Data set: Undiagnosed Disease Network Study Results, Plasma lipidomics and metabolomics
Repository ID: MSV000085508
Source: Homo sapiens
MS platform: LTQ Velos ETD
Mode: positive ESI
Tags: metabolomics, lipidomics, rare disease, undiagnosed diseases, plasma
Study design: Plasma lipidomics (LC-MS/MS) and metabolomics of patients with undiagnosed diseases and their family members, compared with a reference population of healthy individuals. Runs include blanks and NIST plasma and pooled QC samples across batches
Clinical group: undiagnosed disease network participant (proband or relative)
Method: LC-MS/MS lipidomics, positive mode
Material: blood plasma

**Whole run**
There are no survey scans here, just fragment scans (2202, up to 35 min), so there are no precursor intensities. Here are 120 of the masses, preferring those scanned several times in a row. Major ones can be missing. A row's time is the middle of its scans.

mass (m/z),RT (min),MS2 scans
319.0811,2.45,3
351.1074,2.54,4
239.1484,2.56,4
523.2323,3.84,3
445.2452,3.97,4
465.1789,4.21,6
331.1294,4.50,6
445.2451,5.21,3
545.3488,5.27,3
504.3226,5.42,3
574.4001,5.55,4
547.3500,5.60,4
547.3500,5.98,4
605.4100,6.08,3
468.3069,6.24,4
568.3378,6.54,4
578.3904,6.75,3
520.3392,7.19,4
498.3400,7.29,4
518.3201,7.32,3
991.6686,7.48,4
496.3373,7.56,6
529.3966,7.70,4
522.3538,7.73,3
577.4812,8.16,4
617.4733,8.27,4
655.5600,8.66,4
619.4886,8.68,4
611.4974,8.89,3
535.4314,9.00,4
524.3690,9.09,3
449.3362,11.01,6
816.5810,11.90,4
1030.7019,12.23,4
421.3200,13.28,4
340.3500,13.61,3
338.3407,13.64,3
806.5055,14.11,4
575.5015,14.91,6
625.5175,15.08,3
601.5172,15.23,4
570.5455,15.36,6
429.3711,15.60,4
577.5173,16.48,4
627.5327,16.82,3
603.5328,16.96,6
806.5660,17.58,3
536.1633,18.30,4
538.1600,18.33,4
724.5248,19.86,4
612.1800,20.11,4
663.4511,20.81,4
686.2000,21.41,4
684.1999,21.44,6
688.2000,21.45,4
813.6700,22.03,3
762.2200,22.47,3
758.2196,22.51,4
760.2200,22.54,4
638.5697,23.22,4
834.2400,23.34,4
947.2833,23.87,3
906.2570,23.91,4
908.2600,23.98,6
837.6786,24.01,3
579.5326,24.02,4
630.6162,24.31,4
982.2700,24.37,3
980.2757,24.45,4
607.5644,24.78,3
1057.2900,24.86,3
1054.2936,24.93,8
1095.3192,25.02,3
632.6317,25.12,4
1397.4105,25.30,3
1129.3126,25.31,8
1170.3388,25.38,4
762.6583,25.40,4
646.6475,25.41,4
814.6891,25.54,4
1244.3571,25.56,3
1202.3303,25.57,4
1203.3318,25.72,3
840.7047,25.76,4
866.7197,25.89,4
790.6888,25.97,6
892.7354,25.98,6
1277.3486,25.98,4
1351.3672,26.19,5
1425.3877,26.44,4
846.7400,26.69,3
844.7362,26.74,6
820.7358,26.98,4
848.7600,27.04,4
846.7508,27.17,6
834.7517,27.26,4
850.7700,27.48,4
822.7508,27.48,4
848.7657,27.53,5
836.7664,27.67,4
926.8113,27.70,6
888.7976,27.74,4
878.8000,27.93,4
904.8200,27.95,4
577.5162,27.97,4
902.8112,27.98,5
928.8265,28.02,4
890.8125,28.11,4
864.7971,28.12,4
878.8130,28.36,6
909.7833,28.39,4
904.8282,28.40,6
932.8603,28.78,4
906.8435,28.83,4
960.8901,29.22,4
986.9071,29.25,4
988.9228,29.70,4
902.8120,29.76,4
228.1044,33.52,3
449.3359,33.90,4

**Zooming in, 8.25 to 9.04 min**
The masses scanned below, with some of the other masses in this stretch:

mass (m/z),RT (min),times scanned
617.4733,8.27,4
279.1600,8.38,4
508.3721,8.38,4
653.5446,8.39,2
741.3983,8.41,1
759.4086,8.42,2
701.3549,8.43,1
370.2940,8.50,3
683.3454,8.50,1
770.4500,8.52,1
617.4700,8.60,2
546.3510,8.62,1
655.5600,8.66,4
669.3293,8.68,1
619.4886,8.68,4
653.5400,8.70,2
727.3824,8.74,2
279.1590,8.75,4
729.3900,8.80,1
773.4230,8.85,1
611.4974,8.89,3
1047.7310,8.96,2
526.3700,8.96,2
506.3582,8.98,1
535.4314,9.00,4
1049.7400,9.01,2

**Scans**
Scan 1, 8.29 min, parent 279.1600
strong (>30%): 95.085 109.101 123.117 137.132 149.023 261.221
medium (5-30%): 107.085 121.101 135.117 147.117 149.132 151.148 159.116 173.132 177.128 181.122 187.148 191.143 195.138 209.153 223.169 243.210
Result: C16H23O4+; most likely C16H22O4 as [M+H]+. No structure assigned. Likely class: Benzene and substituted derivatives.
Fragment ions: 95.085 C7H11+ loss of C9H12O4; 107.085 C8H11+ loss of C8H12O4; 109.101 C8H13+ loss of C8H10O4; 121.101 C9H13+ loss of C7H10O4; 123.117 C9H15+ loss of C7H8O4; 135.117 C10H15+ loss of C6H8O4; 137.132 C10H17+ loss of C6H6O4; 147.117 C11H15+ loss of C5H8O4; 149.023 C8H5O3+ loss of C8H18O; 149.132 C11H17+ loss of C5H6O4; 151.148 C11H19+ loss of C5H4O4; 159.116 C12H15+ loss of C4H8O4; 173.132 C13H17+ loss of C3H6O4; 177.128 C12H17O+ loss of C4H6O3; 181.122 C11H17O2+ loss of C5H6O2; 187.148 C14H19+ loss of C2H4O4; 191.143 C13H19O+ loss of C3H4O3; 195.138 C12H19O2+ loss of C4H4O2; 209.153 C13H21O2+ loss of C3H2O2; 223.169 C14H23O2+ loss of C2O2

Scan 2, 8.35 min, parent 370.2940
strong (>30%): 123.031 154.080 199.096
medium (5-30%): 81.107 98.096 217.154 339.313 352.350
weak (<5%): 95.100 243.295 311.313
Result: Best ion formula, uncertain: C21H40NO4+. A better scan would help confirm this.
Fragment ions: 98.096 C6H12N+; 123.031 C6H5NO2+•; 199.096 C10H15O4+ loss of C11H25N

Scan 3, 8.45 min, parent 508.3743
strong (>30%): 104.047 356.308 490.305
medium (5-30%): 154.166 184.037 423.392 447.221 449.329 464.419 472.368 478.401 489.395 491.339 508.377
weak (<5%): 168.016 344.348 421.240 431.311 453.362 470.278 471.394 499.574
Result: Best ion formula, uncertain: C26H55NO6P+. A better scan would help confirm this.
Fragment ions: 184.037 C4H11NO5P+; 508.377 C26H55NO6P+ (precursor)

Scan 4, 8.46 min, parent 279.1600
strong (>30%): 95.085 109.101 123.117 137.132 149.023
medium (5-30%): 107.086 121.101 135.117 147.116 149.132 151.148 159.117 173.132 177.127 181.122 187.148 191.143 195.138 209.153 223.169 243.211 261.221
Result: C16H23O4+; most likely C16H22O4 as [M+H]+. No structure assigned. Likely class: Benzene and substituted derivatives.
Fragment ions: 95.085 C7H11+ loss of C9H12O4; 107.086 C8H11+ loss of C8H12O4; 109.101 C8H13+ loss of C8H10O4; 121.101 C9H13+ loss of C7H10O4; 123.117 C9H15+ loss of C7H8O4; 135.117 C10H15+ loss of C6H8O4; 137.132 C10H17+ loss of C6H6O4; 147.116 C11H15+ loss of C5H8O4; 149.023 C8H5O3+ loss of C8H18O; 149.132 C11H17+ loss of C5H6O4; 151.148 C11H19+ loss of C5H4O4; 159.117 C12H15+ loss of C4H8O4; 173.132 C13H17+ loss of C3H6O4; 177.127 C12H17O+ loss of C4H6O3; 181.122 C11H17O2+ loss of C5H6O2; 187.148 C14H19+ loss of C2H4O4; 191.143 C13H19O+ loss of C3H4O3; 195.138 C12H19O2+ loss of C4H4O2; 209.153 C13H21O2+ loss of C3H2O2; 223.169 C14H23O2+ loss of C2O2

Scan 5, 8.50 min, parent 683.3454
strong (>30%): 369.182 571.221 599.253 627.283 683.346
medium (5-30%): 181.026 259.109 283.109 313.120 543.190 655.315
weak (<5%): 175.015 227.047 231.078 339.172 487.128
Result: Best ion formula, uncertain: C35H57O9P2+. Another ion of the same compound would help confirm this.
Fragment ions: 181.026 C5H10O5P+; 259.109 C12H20O4P+; 283.109 C14H20O4P+; 313.120 C15H22O5P+; 543.190 C25H37O9P2+ loss of C10H20; 571.221 C27H41O9P2+ loss of C8H16; 599.253 C29H45O9P2+ loss of C6H12; 627.283 C31H49O9P2+ loss of C4H8; 655.315 C33H53O9P2+ loss of C2H4; 683.346 C35H57O9P2+ (precursor)

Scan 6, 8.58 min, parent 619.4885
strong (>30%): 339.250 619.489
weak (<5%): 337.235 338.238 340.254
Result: Best ion formula, uncertain: C36H68NaO6+.
Fragment ions: 337.235 C18H34NaO4+; 339.250 C18H36NaO4+; 619.489 C36H68NaO6+ (precursor)

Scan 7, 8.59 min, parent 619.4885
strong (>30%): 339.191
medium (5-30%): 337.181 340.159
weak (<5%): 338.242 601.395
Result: Best ion formula, uncertain: C36H68NaO6+. A better scan would help confirm this.

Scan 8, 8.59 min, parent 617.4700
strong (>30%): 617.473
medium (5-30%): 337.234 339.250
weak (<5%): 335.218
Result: Best ion formula, uncertain: C36H66NaO6+.
Fragment ions: 335.218 C18H32NaO4+; 337.234 C18H34NaO4+; 339.250 C18H36NaO4+; 617.473 C36H66NaO6+ (precursor)

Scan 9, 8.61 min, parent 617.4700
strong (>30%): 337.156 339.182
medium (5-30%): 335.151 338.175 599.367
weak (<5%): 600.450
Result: Best ion formula, uncertain: C36H66NaO6+. A better scan would help confirm this.

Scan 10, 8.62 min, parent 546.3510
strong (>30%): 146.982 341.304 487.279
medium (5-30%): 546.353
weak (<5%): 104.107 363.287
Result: Likely the lipid LPC 18:0 (C26H54NO7P, [M+Na]+).
Fragment ions: 146.982 C2H5NaO4P+; 341.304 C21H41O3+; 487.279 C23H45NaO7P+ loss of C3H9N; 546.353 C26H54NNaO7P+ (precursor)

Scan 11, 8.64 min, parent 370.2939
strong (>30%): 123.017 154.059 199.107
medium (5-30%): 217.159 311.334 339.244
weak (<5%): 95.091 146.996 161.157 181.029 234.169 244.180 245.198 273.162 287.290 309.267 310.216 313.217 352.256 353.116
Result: Best ion formula, uncertain: C21H40NO4+. A better scan would help confirm this. Much of the strong signal is not assigned to this ion.

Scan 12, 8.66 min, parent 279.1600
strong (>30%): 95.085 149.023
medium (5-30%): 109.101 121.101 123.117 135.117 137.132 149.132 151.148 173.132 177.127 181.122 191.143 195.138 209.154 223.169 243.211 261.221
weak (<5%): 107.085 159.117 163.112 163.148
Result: C16H23O4+; most likely C16H22O4 as [M+H]+. No structure assigned. Likely class: Benzene and substituted derivatives.
Fragment ions: 95.085 C7H11+ loss of C9H12O4; 107.085 C8H11+ loss of C8H12O4; 109.101 C8H13+ loss of C8H10O4; 121.101 C9H13+ loss of C7H10O4; 123.117 C9H15+ loss of C7H8O4; 135.117 C10H15+ loss of C6H8O4; 137.132 C10H17+ loss of C6H6O4; 149.023 C8H5O3+ loss of C8H18O; 149.132 C11H17+ loss of C5H6O4; 151.148 C11H19+ loss of C5H4O4; 159.117 C12H15+ loss of C4H8O4; 163.112 C11H15O+ loss of C5H8O3; 163.148 C12H19+ loss of C4H4O4; 173.132 C13H17+ loss of C3H6O4; 177.127 C12H17O+ loss of C4H6O3; 181.122 C11H17O2+ loss of C5H6O2; 191.143 C13H19O+ loss of C3H4O3; 195.138 C12H19O2+ loss of C4H4O2; 209.154 C13H21O2+ loss of C3H2O2; 223.169 C14H23O2+ loss of C2O2

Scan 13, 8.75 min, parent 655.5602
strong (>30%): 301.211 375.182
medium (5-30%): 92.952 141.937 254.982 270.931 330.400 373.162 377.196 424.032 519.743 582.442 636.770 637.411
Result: Best ion formula, uncertain: C38H75N2O6+. A better scan would help confirm this.
Fragment ions: 301.211 C15H29N2O4+

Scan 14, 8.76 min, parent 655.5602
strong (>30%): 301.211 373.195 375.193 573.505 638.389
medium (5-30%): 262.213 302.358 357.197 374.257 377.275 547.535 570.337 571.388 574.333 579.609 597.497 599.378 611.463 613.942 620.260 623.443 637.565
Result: Best ion formula, uncertain: C38H75N2O6+. A better scan would help confirm this.

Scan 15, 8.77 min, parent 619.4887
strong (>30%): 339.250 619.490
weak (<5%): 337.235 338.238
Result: Best ion formula, uncertain: C36H68NaO6+. A better scan would help confirm this.
Fragment ions: 337.235 C18H34NaO4+; 339.250 C18H36NaO4+; 619.490 C36H68NaO6+ (precursor)

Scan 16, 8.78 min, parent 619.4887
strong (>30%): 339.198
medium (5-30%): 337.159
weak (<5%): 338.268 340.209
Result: Best ion formula, uncertain: C36H68NaO6+. A better scan would help confirm this.

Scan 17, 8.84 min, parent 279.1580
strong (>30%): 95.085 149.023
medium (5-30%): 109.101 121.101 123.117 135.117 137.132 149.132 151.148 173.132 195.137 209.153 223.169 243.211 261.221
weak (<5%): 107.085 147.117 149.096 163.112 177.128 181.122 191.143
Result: C16H23O4+; most likely C16H22O4 as [M+H]+. No structure assigned. Likely class: Benzene and substituted derivatives.
Fragment ions: 95.085 C7H11+ loss of C9H12O4; 107.085 C8H11+ loss of C8H12O4; 109.101 C8H13+ loss of C8H10O4; 121.101 C9H13+ loss of C7H10O4; 123.117 C9H15+ loss of C7H8O4; 135.117 C10H15+ loss of C6H8O4; 137.132 C10H17+ loss of C6H6O4; 149.023 C8H5O3+ loss of C8H18O; 149.132 C11H17+ loss of C5H6O4; 151.148 C11H19+ loss of C5H4O4; 173.132 C13H17+ loss of C3H6O4; 181.122 C11H17O2+ loss of C5H6O2; 195.137 C12H19O2+ loss of C4H4O2; 209.153 C13H21O2+ loss of C3H2O2; 223.169 C14H23O2+ loss of C2O2

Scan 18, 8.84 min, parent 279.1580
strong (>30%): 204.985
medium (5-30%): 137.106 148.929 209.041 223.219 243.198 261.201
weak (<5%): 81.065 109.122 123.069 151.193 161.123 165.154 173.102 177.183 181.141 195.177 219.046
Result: The ion is C16H23O4+. A better scan would help confirm this. Much of the strong signal is not assigned to this ion.

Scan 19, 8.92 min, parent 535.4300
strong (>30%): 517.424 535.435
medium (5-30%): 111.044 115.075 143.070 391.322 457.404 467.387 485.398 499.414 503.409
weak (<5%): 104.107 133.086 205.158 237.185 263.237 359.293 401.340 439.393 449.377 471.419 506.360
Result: Best ion formula, uncertain: C33H59O5+. A better scan would help confirm this.
Fragment ions: 111.044 C6H7O2+; 115.075 C6H11O2+; 143.070 C7H11O3+; 205.158 C14H21O+; 237.185 C15H25O2+; 263.237 C18H31O+; 359.293 C24H39O2+ loss of C9H20O3; 391.322 C25H43O3+ loss of C8H16O2; 401.340 C27H45O2+ loss of C6H14O3; 439.393 C31H51O+; 449.377 C32H49O+; 457.404 C31H53O2+ loss of C2H6O3; 467.387 C32H51O2+; 471.419 C32H55O2+ loss of CH2O2 + H2O; 485.398 C32H53O3+; 499.414 C33H55O3+ loss of 2 H2O; 503.409 C32H55O4+ loss of CH4O; 517.424 C33H57O4+ loss of H2O; 535.435 C33H59O5+ (precursor)

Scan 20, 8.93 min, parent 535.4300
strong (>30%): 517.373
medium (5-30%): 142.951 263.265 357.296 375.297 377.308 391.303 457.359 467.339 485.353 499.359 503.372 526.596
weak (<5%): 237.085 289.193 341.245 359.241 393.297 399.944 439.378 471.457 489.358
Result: Best ion formula, uncertain: C33H59O5+. A better scan would help confirm this. Much of the strong signal is not assigned to this ion.

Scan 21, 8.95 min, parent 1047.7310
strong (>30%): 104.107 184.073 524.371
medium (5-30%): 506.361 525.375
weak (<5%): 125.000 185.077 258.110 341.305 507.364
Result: The ion is C52H109N2O14P2+. Likely class: Glycerophospholipids.
Fragment ions: 104.107 C5H14NO+; 184.073 C5H15NO4P+

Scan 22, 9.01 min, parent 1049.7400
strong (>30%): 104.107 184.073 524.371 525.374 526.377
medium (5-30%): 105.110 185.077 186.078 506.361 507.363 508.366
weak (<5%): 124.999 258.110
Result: Best ion formula, uncertain: C52H109N2O14P2+. What was isolated is the M+2 isotope of that ion.

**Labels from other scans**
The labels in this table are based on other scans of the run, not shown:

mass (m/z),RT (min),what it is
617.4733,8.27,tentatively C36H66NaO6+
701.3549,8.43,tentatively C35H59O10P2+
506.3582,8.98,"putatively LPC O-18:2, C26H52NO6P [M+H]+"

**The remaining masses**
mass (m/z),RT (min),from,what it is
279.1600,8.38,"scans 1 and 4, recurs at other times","probably C16H22O4 [M+H]+ (perhaps background, or a peak's tail)"
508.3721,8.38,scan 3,tentatively C26H55NO6P+
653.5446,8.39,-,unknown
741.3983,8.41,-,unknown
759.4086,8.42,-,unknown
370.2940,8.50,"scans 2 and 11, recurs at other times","tentatively C21H40NO4+ (perhaps background, or a peak's tail)"
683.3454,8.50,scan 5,tentatively C35H57O9P2+
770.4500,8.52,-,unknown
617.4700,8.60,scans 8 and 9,tentatively C36H66NaO6+
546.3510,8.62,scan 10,"likely LPC 18:0, C26H54NO7P [M+Na]+"
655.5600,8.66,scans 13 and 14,tentatively C38H75N2O6+
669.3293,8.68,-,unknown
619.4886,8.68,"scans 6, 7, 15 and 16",tentatively C36H68NaO6+
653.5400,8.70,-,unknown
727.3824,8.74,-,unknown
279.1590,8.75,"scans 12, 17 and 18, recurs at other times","probably C16H22O4 [M+H]+ (perhaps background, or a peak's tail)"
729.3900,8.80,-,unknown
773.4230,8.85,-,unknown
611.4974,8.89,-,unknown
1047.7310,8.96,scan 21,C52H109N2O14P2+
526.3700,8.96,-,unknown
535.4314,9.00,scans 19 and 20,tentatively C33H59O5+
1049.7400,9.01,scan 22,perhaps an isotope peak of C52H109N2O14P2+